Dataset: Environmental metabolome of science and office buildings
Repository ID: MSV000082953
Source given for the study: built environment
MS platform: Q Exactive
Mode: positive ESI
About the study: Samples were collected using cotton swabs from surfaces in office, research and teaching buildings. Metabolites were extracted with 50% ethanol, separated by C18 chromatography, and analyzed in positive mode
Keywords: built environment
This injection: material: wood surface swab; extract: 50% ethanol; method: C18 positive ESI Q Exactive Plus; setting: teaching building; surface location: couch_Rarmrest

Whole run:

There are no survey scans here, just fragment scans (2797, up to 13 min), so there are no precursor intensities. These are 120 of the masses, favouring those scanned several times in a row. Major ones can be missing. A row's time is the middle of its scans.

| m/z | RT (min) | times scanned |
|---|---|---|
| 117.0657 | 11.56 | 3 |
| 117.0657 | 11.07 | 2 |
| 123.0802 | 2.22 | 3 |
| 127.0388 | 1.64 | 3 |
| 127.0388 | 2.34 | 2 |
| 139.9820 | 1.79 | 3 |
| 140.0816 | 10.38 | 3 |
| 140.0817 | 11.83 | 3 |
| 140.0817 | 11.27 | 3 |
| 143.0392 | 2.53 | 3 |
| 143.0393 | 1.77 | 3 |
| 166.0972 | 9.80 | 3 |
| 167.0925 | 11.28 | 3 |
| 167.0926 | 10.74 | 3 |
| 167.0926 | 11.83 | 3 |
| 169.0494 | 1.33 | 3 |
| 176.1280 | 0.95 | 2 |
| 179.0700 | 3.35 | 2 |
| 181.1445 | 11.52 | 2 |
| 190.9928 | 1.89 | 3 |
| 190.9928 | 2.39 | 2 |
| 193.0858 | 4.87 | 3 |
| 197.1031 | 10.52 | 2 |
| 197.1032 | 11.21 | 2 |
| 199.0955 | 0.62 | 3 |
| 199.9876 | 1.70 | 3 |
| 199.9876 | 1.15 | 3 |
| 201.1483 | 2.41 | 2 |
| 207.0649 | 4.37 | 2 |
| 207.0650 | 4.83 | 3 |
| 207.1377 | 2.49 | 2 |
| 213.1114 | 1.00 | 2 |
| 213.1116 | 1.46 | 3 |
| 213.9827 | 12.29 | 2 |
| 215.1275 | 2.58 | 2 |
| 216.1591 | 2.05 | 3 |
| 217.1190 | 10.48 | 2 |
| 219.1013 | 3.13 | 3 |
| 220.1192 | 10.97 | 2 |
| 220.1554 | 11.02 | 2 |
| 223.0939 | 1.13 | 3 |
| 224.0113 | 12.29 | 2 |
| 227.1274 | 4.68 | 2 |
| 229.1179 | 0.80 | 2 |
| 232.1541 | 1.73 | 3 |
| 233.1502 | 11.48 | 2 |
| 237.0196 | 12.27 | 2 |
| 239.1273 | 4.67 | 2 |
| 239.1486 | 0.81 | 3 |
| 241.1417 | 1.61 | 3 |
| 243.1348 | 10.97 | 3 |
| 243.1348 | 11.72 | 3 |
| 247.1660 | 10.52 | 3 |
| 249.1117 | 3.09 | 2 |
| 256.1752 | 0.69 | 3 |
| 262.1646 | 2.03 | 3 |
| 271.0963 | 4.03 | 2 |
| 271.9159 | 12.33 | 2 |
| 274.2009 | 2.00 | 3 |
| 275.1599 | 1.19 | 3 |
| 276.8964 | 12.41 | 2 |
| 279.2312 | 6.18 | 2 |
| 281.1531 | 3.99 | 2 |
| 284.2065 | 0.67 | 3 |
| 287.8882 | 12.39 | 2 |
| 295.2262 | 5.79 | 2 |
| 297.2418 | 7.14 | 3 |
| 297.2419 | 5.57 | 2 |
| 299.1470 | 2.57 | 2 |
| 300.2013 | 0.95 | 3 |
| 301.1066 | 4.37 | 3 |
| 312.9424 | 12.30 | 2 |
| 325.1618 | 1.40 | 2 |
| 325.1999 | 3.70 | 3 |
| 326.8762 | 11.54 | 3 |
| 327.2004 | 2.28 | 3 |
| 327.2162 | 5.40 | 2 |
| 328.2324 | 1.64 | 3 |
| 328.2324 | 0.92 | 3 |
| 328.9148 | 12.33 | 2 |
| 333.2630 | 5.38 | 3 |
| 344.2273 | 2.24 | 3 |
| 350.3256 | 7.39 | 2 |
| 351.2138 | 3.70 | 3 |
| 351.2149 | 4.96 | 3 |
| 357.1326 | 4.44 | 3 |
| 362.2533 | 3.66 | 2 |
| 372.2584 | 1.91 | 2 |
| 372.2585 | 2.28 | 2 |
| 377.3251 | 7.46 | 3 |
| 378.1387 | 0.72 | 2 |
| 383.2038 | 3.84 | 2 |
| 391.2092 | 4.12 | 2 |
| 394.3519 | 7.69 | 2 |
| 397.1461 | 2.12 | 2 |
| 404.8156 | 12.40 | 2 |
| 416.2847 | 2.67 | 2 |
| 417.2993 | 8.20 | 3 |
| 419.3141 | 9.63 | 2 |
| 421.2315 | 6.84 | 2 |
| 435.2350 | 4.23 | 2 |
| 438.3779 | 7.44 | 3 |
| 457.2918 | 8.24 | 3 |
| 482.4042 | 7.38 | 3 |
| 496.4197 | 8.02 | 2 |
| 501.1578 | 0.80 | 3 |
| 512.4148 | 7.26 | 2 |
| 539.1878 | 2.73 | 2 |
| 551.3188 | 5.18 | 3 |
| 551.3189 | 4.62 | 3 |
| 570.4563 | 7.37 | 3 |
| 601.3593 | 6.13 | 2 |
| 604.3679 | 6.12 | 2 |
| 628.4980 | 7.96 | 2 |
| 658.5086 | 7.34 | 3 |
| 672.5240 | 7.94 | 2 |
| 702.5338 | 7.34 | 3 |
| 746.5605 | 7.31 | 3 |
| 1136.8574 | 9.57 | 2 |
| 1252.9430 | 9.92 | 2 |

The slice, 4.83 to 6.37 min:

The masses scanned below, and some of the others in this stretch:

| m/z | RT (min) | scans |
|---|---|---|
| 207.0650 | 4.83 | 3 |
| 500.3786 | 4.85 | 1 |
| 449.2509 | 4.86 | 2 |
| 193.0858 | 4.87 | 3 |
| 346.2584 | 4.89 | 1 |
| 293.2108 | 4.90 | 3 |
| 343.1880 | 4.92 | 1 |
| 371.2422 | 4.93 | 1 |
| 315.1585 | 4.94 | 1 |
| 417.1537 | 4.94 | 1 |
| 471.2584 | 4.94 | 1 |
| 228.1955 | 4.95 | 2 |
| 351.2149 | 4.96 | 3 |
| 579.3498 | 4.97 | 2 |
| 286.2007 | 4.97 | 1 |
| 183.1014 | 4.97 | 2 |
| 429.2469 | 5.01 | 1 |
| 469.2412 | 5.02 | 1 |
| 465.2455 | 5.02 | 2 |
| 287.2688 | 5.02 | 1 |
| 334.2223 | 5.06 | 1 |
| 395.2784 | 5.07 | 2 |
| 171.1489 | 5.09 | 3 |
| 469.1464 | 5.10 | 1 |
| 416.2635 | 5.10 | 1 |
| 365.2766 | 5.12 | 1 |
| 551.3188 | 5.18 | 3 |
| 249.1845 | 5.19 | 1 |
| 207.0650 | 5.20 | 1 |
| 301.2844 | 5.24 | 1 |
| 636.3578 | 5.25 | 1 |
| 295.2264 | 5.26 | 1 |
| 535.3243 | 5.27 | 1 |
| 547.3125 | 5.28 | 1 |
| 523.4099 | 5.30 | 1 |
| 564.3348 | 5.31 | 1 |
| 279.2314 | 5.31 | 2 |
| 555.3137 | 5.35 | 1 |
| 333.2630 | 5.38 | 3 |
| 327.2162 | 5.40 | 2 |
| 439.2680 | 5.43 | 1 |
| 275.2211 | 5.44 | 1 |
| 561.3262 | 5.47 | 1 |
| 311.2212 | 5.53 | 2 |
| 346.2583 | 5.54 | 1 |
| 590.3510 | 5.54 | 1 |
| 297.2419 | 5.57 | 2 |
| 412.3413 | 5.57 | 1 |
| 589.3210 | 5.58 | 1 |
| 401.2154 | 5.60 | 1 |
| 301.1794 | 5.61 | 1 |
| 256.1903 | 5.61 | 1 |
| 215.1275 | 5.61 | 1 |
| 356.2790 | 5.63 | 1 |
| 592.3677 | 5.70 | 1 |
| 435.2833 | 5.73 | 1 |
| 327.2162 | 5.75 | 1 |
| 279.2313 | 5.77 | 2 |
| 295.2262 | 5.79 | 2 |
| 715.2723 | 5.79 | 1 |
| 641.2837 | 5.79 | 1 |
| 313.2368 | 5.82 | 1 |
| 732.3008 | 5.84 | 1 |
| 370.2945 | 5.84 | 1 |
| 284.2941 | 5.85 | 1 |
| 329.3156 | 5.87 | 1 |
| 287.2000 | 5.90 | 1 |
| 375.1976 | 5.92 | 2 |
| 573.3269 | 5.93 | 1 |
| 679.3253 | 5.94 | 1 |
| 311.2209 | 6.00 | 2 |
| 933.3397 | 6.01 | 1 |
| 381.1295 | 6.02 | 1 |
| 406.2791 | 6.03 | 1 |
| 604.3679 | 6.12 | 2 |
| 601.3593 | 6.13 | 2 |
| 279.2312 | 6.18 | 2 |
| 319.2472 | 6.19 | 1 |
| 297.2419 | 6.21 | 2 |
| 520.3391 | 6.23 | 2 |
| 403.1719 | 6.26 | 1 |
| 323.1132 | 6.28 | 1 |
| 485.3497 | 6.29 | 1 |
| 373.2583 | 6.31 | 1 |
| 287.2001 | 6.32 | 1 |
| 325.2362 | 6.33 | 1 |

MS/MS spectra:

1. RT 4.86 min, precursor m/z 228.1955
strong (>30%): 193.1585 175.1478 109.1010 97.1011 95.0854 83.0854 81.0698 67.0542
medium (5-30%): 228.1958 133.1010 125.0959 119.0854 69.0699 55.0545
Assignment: The ion is C13H26NO2+.
Peak assignments: 55.0545 C4H7+ (loss of C9H19NO2) | 67.0542 C5H7+ (loss of C8H19NO2) | 69.0699 C5H9+ (loss of C8H17NO2) | 81.0698 C6H9+ (loss of C7H17NO2) | 83.0854 C6H11+ (loss of C7H15NO2) | 95.0854 C7H11+ (loss of C6H15NO2) | 97.1011 C7H13+ (loss of C6H13NO2) | 109.1010 C8H13+ (loss of C5H13NO2) | 119.0854 C9H11+ | 125.0959 C8H13O+ (loss of C5H13NO) | 133.1010 C10H13+ | 175.1478 C13H19+ (loss of 2 H2O + NH3) | 193.1585 C13H21O+ (loss of H2O + NH3) | 228.1958 C13H26NO2+ (precursor)

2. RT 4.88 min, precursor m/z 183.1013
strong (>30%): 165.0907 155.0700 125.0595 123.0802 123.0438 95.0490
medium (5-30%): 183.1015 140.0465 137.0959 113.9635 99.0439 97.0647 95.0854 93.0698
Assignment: The ion is C10H15O3+.
Peak assignments: 93.0698 C7H9+ (loss of C3H6O3) | 95.0490 C6H7O+ (loss of C4H8O2) | 95.0854 C7H11+ (loss of C3H4O3) | 97.0647 C6H9O+ (loss of C4H6O2) | 99.0439 C5H7O2+ (loss of C5H8O) | 123.0438 C7H7O2+ (loss of C3H8O) | 123.0802 C8H11O+ (loss of C2H4O2) | 125.0595 C7H9O2+ (loss of C3H6O) | 137.0959 C9H13O+ (loss of CH2O2) | 140.0465 C7H8O3+• | 155.0700 C8H11O3+ (loss of C2H4) | 165.0907 C10H13O2+ (loss of H2O) | 183.1015 C10H15O3+ (precursor)

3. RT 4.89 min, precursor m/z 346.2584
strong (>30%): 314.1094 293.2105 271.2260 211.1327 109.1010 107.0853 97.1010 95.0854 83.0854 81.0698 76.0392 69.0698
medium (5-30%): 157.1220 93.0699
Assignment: Ion C18H36NO5+, likely [M+H]+ of C18H35NO5; structure open.
Peak assignments: 69.0698 C5H9+ | 76.0392 C2H6NO2+ | 81.0698 C6H9+ | 83.0854 C6H11+ | 93.0699 C7H9+ | 95.0854 C7H11+ | 97.1010 C7H13+ | 107.0853 C8H11+ | 109.1010 C8H13+ | 157.1220 C9H17O2+ (loss of C9H19NO3) | 271.2260 C16H31O3+ (loss of C2H5NO2) | 293.2105 C18H29O3+ (loss of 2 H2O + NH3)

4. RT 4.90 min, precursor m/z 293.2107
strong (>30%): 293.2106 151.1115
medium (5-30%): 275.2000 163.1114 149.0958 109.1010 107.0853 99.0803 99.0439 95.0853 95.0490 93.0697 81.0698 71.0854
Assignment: The ion is C18H29O3+.
Peak assignments: 71.0854 C5H11+ | 81.0698 C6H9+ | 93.0697 C7H9+ | 95.0490 C6H7O+ (loss of C12H22O2) | 95.0853 C7H11+ (loss of C11H18O3) | 99.0439 C5H7O2+ (loss of C13H22O) | 99.0803 C6H11O+ (loss of C12H18O2) | 107.0853 C8H11+ (loss of C10H18O3) | 109.1010 C8H13+ (loss of C10H16O3) | 149.0958 C10H13O+ (loss of C8H16O2) | 151.1115 C10H15O+ (loss of C8H14O2) | 163.1114 C11H15O+ (loss of C7H14O2) | 275.2000 C18H27O2+ (loss of H2O) | 293.2106 C18H29O3+ (precursor)

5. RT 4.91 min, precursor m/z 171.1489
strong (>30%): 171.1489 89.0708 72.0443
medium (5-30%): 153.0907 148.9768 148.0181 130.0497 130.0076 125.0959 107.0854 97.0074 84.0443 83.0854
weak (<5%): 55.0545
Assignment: Ion C9H19N2O+, likely [M+H]+ of C9H18N2O; structure open.
Peak assignments: 55.0545 C4H7+ (loss of C5H12N2O) | 72.0443 C3H6NO+ (loss of C6H13N) | 83.0854 C6H11+ (loss of C3H8N2O) | 84.0443 C4H6NO+ (loss of C5H13N) | 89.0708 C3H9N2O+ (loss of C6H10) | 107.0854 C8H11+ | 125.0959 C8H13O+ (loss of CH6N2) | 171.1489 C9H19N2O+ (precursor)
Chance of each structure for C9H18N2O [M+H]+: 3-Cyclohexyl-1,1-dimethylurea, CN(C)C(=O)NC1CCCCC1 (0.14) | other (0.86)

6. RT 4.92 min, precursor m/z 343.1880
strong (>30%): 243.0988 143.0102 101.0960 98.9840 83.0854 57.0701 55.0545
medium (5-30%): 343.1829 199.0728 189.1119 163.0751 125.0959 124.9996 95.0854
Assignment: Ion C14H32O7P+, likely [M+H]+ of C14H31O7P; structure open.
Peak assignments: 55.0545 C4H7+ | 57.0701 C4H9+ | 83.0854 C6H11+ | 95.0854 C7H11+ | 98.9840 H4O4P+ | 101.0960 C6H13O+ | 124.9996 C2H6O4P+ | 125.0959 C8H13O+ | 143.0102 C2H8O5P+ | 163.0751 C10H11O2+ | 189.1119 C9H17O4+ | 199.0728 C6H16O5P+ (loss of C8H16O2) | 243.0988 C8H20O6P+ (loss of C6H12O)

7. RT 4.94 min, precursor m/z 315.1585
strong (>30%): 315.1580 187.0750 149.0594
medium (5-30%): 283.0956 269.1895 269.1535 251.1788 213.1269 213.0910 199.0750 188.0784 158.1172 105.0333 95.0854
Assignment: Ion C19H23O4+, likely [M+H]+ of C19H22O4; structure open.
Peak assignments: 95.0854 C7H11+ | 105.0333 C7H5O+ | 149.0594 C9H9O2+ (loss of C10H14O2) | 187.0750 C12H11O2+ (loss of C7H12O2) | 199.0750 C13H11O2+ (loss of C6H12O2) | 213.0910 C14H13O2+ (loss of C5H10O2) | 213.1269 C15H17O+ (loss of C4H6O3) | 269.1535 C18H21O2+ (loss of CH2O2) | 315.1580 C19H23O4+ (precursor)
Chance of each structure for C19H22O4 [M+H]+: CC(=O)c1ccc2c(c1)C(=O)CC1C(C)(C(=O)O)CCCC21C (0.32) | other (0.68)

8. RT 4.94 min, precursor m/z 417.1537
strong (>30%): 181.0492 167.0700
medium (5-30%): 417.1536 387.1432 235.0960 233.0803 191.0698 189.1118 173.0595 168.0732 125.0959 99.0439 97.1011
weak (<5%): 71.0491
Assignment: The ion is C22H25O8+.
Peak assignments: 71.0491 C4H7O+ | 97.1011 C7H13+ | 99.0439 C5H7O2+ | 125.0959 C8H13O+ | 167.0700 C9H11O3+ | 173.0595 C11H9O2+ | 181.0492 C9H9O4+ | 189.1118 C9H17O4+ | 191.0698 C11H11O3+ | 233.0803 C13H13O4+ (loss of C9H12O4) | 235.0960 C13H15O4+ (loss of C9H10O4) | 387.1432 C21H23O7+ (loss of CH2O) | 417.1536 C22H25O8+ (precursor)

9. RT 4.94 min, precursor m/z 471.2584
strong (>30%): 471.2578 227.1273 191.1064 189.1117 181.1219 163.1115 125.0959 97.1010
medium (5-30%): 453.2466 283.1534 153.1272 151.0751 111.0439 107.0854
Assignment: Best ion formula, uncertain: C24H39O9+.
Peak assignments: 97.1010 C7H13+ | 107.0854 C8H11+ | 111.0439 C6H7O2+ | 125.0959 C8H13O+ | 151.0751 C9H11O2+ | 153.1272 C10H17O+ | 163.1115 C11H15O+ | 181.1219 C11H17O2+ | 189.1117 C9H17O4+ | 191.1064 C12H15O2+ | 227.1273 C12H19O4+ | 283.1534 C15H23O5+ (loss of C9H16O4) | 453.2466 C24H37O8+ (loss of H2O) | 471.2578 C24H39O9+ (precursor)

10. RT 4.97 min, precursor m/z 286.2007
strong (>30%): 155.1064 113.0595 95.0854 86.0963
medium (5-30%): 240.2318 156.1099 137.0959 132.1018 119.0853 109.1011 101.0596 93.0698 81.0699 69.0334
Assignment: The ion is C15H28NO4+.
Peak assignments: 69.0334 C4H5O+ | 81.0699 C6H9+ | 86.0963 C5H12N+ | 93.0698 C7H9+ (loss of C8H19NO4) | 95.0854 C7H11+ (loss of C8H17NO4) | 101.0596 C5H9O2+ (loss of C10H19NO2) | 109.1011 C8H13+ (loss of C7H15NO4) | 113.0595 C6H9O2+ (loss of C9H19NO2) | 119.0853 C9H11+ | 132.1018 C6H14NO2+ (loss of C9H14O2) | 137.0959 C9H13O+ (loss of C6H15NO3) | 155.1064 C9H15O2+ (loss of C6H13NO2)

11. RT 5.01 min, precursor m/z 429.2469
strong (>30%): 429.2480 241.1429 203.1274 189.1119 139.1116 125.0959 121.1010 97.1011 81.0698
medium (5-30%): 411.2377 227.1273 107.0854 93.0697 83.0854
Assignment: The ion is C22H37O8+.
Peak assignments: 81.0698 C6H9+ | 83.0854 C6H11+ | 93.0697 C7H9+ | 97.1011 C7H13+ | 107.0854 C8H11+ | 121.1010 C9H13+ | 125.0959 C8H13O+ | 139.1116 C9H15O+ | 189.1119 C9H17O4+ | 203.1274 C10H19O4+ | 227.1273 C12H19O4+ | 241.1429 C13H21O4+ (loss of C9H16O4) | 411.2377 C22H35O7+ (loss of H2O) | 429.2480 C22H37O8+ (precursor)

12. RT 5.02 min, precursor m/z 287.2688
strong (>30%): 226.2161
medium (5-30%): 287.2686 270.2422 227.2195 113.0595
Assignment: Ion C16H35N2O2+, likely [M+H]+ of C16H34N2O2; structure open.
Peak assignments: 113.0595 C6H9O2+ | 226.2161 C14H28NO+ (loss of C2H7NO) | 270.2422 C16H32NO2+ (loss of NH3) | 287.2686 C16H35N2O2+ (precursor)

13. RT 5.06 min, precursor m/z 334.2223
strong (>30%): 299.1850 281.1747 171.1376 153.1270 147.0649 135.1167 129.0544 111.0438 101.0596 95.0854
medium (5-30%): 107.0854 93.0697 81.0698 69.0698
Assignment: Ion C16H32NO6+, likely [M+NH4]+ of C16H28O6; structure open.
Peak assignments: 69.0698 C5H9+ | 81.0698 C6H9+ | 93.0697 C7H9+ | 95.0854 C7H11+ | 101.0596 C5H9O2+ | 107.0854 C8H11+ | 111.0438 C6H7O2+ | 129.0544 C6H9O3+ | 135.1167 C10H15+ | 147.0649 C6H11O4+ (loss of C10H21NO2) | 153.1270 C10H17O+ (loss of C6H15NO5) | 171.1376 C10H19O2+ (loss of C6H13NO4) | 281.1747 C16H25O4+ (loss of 2 H2O + NH3) | 299.1850 C16H27O5+ (loss of H2O + NH3)

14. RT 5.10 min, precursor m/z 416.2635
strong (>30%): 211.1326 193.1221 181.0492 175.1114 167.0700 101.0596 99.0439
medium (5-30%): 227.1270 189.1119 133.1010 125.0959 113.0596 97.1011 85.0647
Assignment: Ion C21H38NO7+, likely [M+NH4]+ of C21H34O7; structure open.
Peak assignments: 85.0647 C5H9O+ | 97.1011 C7H13+ | 99.0439 C5H7O2+ | 101.0596 C5H9O2+ | 113.0596 C6H9O2+ | 125.0959 C8H13O+ | 133.1010 C10H13+ | 167.0700 C9H11O3+ | 175.1114 C12H15O+ | 181.0492 C9H9O4+ | 189.1119 C9H17O4+ | 193.1221 C12H17O2+ | 211.1326 C12H19O3+ | 227.1270 C12H19O4+ (loss of C9H19NO3)

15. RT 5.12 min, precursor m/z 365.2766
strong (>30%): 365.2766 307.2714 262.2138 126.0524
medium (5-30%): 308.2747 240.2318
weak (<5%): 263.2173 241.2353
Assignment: [M+Na]+ of C19H38N2O3: Lauramidopropyl betaine, CCCCCCCCCCCC(=O)NCCC[N+](C)(C)CC(=O)[O-], or an isomer much like it.
Peak assignments: 126.0524 C4H9NNaO2+ | 240.2318 C15H30NO+ (loss of C4H8NNaO2) | 262.2138 C15H29NNaO+ (loss of C4H9NO2) | 307.2714 C17H36N2NaO+ (loss of C2H2O2) | 365.2766 C19H38N2NaO3+ (precursor)

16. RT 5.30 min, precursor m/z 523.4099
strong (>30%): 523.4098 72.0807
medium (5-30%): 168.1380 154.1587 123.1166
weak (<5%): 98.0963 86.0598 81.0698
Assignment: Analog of Bis(1,2,2,6,6-pentamethyl-4-piperidyl) sebacate (CN1C(C)(C)CC(OC(=O)CCCCCCCCC(=O)OC2CC(C)(C)N(C)C(C)(C)C2)CC1(C)C); mass difference +13.9793, +O -H2. Formula C30H54N2O5, [M+H]+. Probably CH2 oxidized to a carbonyl; the site is not known. The scaffold is a hypothesis.
Peak assignments: 72.0807 C4H10N+ | 81.0698 C6H9+ | 86.0598 C4H8NO+ | 98.0963 C6H12N+ | 123.1166 C9H15+ | 154.1587 C10H20N+ | 168.1380 C10H18NO+ | 523.4098 C30H55N2O5+ (precursor)

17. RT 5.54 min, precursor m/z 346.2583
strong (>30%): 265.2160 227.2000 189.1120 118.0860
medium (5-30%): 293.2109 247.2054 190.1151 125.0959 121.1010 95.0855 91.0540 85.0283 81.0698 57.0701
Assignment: Best ion formula, uncertain: C18H36NO5+.
Peak assignments: 57.0701 C4H9+ | 81.0698 C6H9+ | 85.0283 C4H5O2+ | 91.0540 C7H7+ | 95.0855 C7H11+ | 121.1010 C9H13+ | 125.0959 C8H13O+ | 189.1120 C9H17O4+ (loss of C9H19NO) | 227.2000 C14H27O2+ (loss of C4H9NO3) | 247.2054 C17H27O+ | 265.2160 C17H29O2+ | 293.2109 C18H29O3+ (loss of 2 H2O + NH3)

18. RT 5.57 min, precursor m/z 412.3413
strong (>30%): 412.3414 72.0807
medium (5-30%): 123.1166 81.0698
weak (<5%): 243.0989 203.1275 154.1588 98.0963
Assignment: The ion is C24H46NO4+.
Peak assignments: 72.0807 C4H10N+ | 81.0698 C6H9+ | 98.0963 C6H12N+ | 123.1166 C9H15+ | 154.1588 C10H20N+ | 203.1275 C10H19O4+ | 412.3414 C24H46NO4+ (precursor)

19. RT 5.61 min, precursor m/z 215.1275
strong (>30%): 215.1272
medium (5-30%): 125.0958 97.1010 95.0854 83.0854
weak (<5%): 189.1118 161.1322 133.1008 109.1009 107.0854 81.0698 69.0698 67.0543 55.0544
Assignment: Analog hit: Brassylic acid | O=C(O)CCCCCCCCCCCC(=O)O | [M+H]+ | delta -30.0470 | -C2H6. So [M+H]+ of C11H18O4. The formula is firmer than the structure.
Peak assignments: 55.0544 C4H7+ (loss of C7H12O4) | 67.0543 C5H7+ (loss of C6H12O4) | 69.0698 C5H9+ (loss of C6H10O4) | 81.0698 C6H9+ (loss of C5H10O4) | 83.0854 C6H11+ (loss of C5H8O4) | 95.0854 C7H11+ (loss of C4H8O4) | 97.1010 C7H13+ (loss of C4H6O4) | 107.0854 C8H11+ (loss of C3H8O4) | 109.1009 C8H13+ (loss of C3H6O4) | 125.0958 C8H13O+ (loss of C3H6O3) | 133.1008 C10H13+ | 215.1272 C11H19O4+ (precursor)

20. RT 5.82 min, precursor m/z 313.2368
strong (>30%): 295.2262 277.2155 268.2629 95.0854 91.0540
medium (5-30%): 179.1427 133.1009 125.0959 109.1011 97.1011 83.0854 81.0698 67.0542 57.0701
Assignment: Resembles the [M+H-H2O]+ spectrum of FA 18:2;O3 (m/z 311.2217); the precursor differs by +H2. Ion formula C18H33O4+. The scaffold is a hypothesis.
Peak assignments: 57.0701 C4H9+ | 67.0542 C5H7+ | 81.0698 C6H9+ | 83.0854 C6H11+ | 91.0540 C7H7+ | 95.0854 C7H11+ | 97.1011 C7H13+ | 109.1011 C8H13+ | 125.0959 C8H13O+ (loss of C10H20O3) | 133.1009 C10H13+ | 179.1427 C12H19O+ (loss of C6H14O3) | 277.2155 C18H29O2+ (loss of 2 H2O) | 295.2262 C18H31O3+ (loss of H2O)

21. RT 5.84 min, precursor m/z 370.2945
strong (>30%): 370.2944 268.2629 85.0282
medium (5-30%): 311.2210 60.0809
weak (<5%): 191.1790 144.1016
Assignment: acylcarnitine; CAR 14:1; C21H39NO4; [M+H]+.
Peak assignments: 60.0809 C3H10N+ | 85.0282 C4H5O2+ | 268.2629 C17H34NO+ (loss of C4H6O3) | 311.2210 C18H31O4+ (loss of C3H9N) | 370.2944 C21H40NO4+ (precursor)

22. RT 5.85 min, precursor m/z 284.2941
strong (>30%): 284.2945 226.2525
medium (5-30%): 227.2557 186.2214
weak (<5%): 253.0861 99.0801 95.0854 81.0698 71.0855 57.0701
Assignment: Ion C18H38NO+, likely [M+H]+ of C18H37NO; structure open.
Peak assignments: 57.0701 C4H9+ | 71.0855 C5H11+ | 81.0698 C6H9+ | 95.0854 C7H11+ | 186.2214 C12H28N+ (loss of C6H10O) | 226.2525 C15H32N+ (loss of C3H6O) | 284.2945 C18H38NO+ (precursor)

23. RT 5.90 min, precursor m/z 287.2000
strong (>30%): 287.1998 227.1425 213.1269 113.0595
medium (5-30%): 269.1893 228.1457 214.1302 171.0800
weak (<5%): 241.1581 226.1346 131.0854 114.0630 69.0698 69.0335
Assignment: The ion is C19H27O2+.
Peak assignments: 69.0335 C4H5O+ | 69.0698 C5H9+ | 113.0595 C6H9O2+ (loss of C13H18) | 131.0854 C10H11+ (loss of C9H16O2) | 171.0800 C12H11O+ (loss of C7H16O) | 213.1269 C15H17O+ (loss of C4H10O) | 227.1425 C16H19O+ (loss of C3H8O) | 241.1581 C17H21O+ (loss of C2H6O) | 269.1893 C19H25O+ (loss of H2O) | 287.1998 C19H27O2+ (precursor)

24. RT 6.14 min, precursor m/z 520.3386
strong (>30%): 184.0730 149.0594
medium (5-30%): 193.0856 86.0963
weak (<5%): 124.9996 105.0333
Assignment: The ion is C26H51NO7P+. Likely class: Glycerophospholipids.
Peak assignments: 86.0963 C5H12N+ | 105.0333 C7H5O+ | 149.0594 C9H9O2+ | 184.0730 C5H15NO4P+ | 193.0856 C11H13O3+

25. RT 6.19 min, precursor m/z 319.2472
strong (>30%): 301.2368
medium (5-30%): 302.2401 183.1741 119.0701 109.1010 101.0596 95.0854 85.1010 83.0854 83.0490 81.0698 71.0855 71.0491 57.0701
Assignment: Ion C17H35O5+, likely [M+H]+ of C17H34O5; structure open.
Peak assignments: 57.0701 C4H9+ | 71.0491 C4H7O+ | 71.0855 C5H11+ | 81.0698 C6H9+ | 83.0490 C5H7O+ | 83.0854 C6H11+ | 85.1010 C6H13+ | 95.0854 C7H11+ | 101.0596 C5H9O2+ | 109.1010 C8H13+ | 119.0701 C5H11O3+ | 183.1741 C12H23O+ (loss of C5H12O4) | 301.2368 C17H33O4+ (loss of H2O)
Chance of each structure for C17H34O5 [M+H]+: [3-hydroxy-2,2-bis(hydroxymethyl)propyl] dodecanoate, CCCCCCCCCCCC(=O)OCC(CO)(CO)CO (0.33) | other (0.67)

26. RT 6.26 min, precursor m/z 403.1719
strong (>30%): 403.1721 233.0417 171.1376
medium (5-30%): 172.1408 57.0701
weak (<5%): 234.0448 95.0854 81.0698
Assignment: Ion C20H28NaO7+, likely [M+Na]+ of C20H28O7; structure open. Another ion of the same compound would help confirm this.
Peak assignments: 57.0701 C4H9+ | 171.1376 C10H19O2+ | 233.0417 C10H10NaO5+ (loss of C10H18O2) | 403.1721 C20H28NaO7+ (precursor)

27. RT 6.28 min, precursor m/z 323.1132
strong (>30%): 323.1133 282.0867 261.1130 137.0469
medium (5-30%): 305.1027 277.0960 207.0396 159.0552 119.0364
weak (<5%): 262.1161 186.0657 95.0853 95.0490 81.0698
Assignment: The ion is C17H15N4O3+.
Peak assignments: 81.0698 C6H9+ | 95.0490 C6H7O+ | 137.0469 C7H7NO2+• | 159.0552 C9H7N2O+ (loss of C8H8N2O2) | 186.0657 C10H8N3O+ (loss of C7H7NO2) | 261.1130 C16H13N4+ (loss of CH2O3) | 282.0867 C15H12N3O3+ (loss of C2H3N) | 305.1027 C17H13N4O2+ (loss of H2O) | 323.1133 C17H15N4O3+ (precursor)

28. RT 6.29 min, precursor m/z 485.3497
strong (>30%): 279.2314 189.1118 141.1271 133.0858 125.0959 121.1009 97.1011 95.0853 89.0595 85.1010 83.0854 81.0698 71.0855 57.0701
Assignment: Low-mass fragments fit 141.1271 C9H17O+, 133.0858 C6H13O3+, 125.0959 C8H13O+, 121.1009 C9H13+, 97.1011 C7H13+, 95.0853 C7H11+, 89.0595 C4H9O2+, 85.1010 C6H13+, 83.0854 C6H11+, 81.0698 C6H9+, 71.0855 C5H11+, 57.0701 C4H9+.

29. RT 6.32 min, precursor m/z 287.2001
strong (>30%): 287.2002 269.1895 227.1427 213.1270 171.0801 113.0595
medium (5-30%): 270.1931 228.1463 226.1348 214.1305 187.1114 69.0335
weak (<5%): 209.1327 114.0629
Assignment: The ion is C19H27O2+.
Peak assignments: 69.0335 C4H5O+ | 113.0595 C6H9O2+ (loss of C13H18) | 171.0801 C12H11O+ (loss of C7H16O) | 187.1114 C13H15O+ (loss of C6H12O) | 213.1270 C15H17O+ (loss of C4H10O) | 227.1427 C16H19O+ (loss of C3H8O) | 269.1895 C19H25O+ (loss of H2O) | 287.2002 C19H27O2+ (precursor)

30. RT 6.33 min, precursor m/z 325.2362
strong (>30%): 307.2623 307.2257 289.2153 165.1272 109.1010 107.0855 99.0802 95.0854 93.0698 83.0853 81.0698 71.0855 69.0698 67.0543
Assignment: The ion is C19H33O4+.
Peak assignments: 67.0543 C5H7+ | 69.0698 C5H9+ | 71.0855 C5H11+ | 81.0698 C6H9+ | 83.0853 C6H11+ | 93.0698 C7H9+ | 95.0854 C7H11+ | 99.0802 C6H11O+ | 107.0855 C8H11+ | 109.1010 C8H13+ | 165.1272 C11H17O+ (loss of C8H16O3) | 289.2153 C19H29O2+ (loss of 2 H2O) | 307.2257 C19H31O3+ (loss of H2O)

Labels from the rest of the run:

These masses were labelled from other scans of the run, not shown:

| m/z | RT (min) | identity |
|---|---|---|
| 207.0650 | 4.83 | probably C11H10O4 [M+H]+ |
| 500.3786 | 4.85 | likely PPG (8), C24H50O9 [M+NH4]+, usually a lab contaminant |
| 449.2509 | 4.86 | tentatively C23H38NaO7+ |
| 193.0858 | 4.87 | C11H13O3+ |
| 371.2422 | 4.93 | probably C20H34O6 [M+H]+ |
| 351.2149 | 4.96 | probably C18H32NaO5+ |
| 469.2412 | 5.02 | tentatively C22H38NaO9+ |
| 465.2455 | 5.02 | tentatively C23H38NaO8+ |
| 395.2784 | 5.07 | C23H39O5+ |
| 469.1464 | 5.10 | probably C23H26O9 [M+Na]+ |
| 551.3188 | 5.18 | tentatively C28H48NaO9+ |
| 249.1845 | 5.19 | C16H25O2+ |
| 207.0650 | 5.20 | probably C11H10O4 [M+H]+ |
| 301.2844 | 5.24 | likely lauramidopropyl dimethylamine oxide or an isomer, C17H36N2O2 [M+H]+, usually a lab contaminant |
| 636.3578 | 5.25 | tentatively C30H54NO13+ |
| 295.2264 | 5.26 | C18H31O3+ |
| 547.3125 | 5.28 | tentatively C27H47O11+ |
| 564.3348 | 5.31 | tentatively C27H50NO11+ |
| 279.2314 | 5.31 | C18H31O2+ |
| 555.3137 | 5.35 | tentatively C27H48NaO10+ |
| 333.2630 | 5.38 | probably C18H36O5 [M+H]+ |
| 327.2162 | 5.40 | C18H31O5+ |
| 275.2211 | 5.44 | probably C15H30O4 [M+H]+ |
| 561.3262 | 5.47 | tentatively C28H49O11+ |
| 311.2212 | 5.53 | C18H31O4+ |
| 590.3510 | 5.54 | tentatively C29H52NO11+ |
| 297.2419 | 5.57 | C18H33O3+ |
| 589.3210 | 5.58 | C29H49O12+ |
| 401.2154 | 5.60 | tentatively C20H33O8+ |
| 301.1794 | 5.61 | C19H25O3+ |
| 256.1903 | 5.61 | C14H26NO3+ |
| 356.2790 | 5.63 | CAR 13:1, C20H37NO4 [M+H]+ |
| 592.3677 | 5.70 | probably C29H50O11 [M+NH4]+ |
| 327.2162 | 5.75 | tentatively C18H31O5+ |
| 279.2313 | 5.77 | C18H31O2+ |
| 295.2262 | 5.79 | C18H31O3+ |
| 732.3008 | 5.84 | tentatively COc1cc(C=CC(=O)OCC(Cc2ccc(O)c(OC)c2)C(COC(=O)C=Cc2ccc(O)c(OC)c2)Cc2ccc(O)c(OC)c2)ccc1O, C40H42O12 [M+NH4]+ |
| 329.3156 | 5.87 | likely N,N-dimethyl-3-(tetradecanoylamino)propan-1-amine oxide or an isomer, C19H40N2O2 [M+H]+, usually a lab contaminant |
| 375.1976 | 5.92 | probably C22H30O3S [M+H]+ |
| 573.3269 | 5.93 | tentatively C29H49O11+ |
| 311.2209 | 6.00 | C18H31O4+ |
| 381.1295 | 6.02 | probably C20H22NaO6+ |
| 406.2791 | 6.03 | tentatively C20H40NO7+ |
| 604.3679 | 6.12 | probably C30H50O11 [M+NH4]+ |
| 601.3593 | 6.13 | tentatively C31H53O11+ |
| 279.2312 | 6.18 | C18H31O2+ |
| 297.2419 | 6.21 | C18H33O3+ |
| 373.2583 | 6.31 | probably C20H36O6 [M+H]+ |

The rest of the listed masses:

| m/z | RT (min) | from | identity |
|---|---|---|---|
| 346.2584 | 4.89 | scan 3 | probably C18H35NO5 [M+H]+ |
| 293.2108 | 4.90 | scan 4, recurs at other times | C18H29O3+ (perhaps background, or a peak's tail) |
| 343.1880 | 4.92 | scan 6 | probably C14H31O7P [M+H]+ |
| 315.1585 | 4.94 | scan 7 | probably C19H22O4 [M+H]+ |
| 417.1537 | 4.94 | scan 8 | C22H25O8+ |
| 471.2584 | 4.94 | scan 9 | tentatively C24H39O9+ |
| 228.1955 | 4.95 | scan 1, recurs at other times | C13H26NO2+ (perhaps background, or a peak's tail) |
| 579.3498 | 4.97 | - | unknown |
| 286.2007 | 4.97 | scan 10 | C15H28NO4+ |
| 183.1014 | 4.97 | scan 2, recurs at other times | C10H15O3+ (perhaps background, or a peak's tail) |
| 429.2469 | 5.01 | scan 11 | C22H37O8+ |
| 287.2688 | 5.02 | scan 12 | probably C16H34N2O2 [M+H]+ |
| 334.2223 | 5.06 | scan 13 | probably C16H28O6 [M+NH4]+ |
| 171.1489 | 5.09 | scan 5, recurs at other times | probably C9H18N2O [M+H]+ (perhaps background, or a peak's tail) |
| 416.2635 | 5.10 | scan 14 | probably C21H34O7 [M+NH4]+ |
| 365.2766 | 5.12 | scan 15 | Lauramidopropyl betaine or an isomer, C19H38N2O3 [M+Na]+, usually a lab contaminant |
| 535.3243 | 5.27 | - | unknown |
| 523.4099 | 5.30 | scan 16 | probably C30H54N2O5 [M+H]+ |
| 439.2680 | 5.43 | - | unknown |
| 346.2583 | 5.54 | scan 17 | tentatively C18H36NO5+ |
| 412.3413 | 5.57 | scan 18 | C24H46NO4+ |
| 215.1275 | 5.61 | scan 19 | probably C11H18O4 [M+H]+ |
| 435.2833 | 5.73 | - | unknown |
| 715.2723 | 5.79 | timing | probably [M+H]+ of the molecule that gives 732.3008 (C40H42O12) |
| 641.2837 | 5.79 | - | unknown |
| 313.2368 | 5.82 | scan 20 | C18H33O4+ |
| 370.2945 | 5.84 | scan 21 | CAR 14:1, C21H39NO4 [M+H]+ |
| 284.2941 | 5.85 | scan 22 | probably C18H37NO [M+H]+ |
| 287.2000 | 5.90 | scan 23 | C19H27O2+ |
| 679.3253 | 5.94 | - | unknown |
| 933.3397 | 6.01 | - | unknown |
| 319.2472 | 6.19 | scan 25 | probably C17H34O5 [M+H]+ |
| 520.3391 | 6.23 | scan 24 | C26H51NO7P+ |
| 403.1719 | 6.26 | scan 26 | probably C20H28O7 [M+Na]+ |
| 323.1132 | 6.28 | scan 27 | C17H15N4O3+ |
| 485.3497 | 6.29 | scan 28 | unknown |
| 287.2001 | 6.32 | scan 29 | C19H27O2+ |
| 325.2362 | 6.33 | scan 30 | C19H33O4+ |

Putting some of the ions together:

- At 5.84 min, 2 masses probably come from one molecule, tentatively COc1cc(C=CC(=O)OCC(Cc2ccc(O)c(OC)c2)C(COC(=O)C=Cc2ccc(O)c(OC)c2)Cc2ccc(O)c(OC)c2)ccc1O (C40H42O12): 732.3008 [M+NH4]+ and 715.2723 [M+H]+.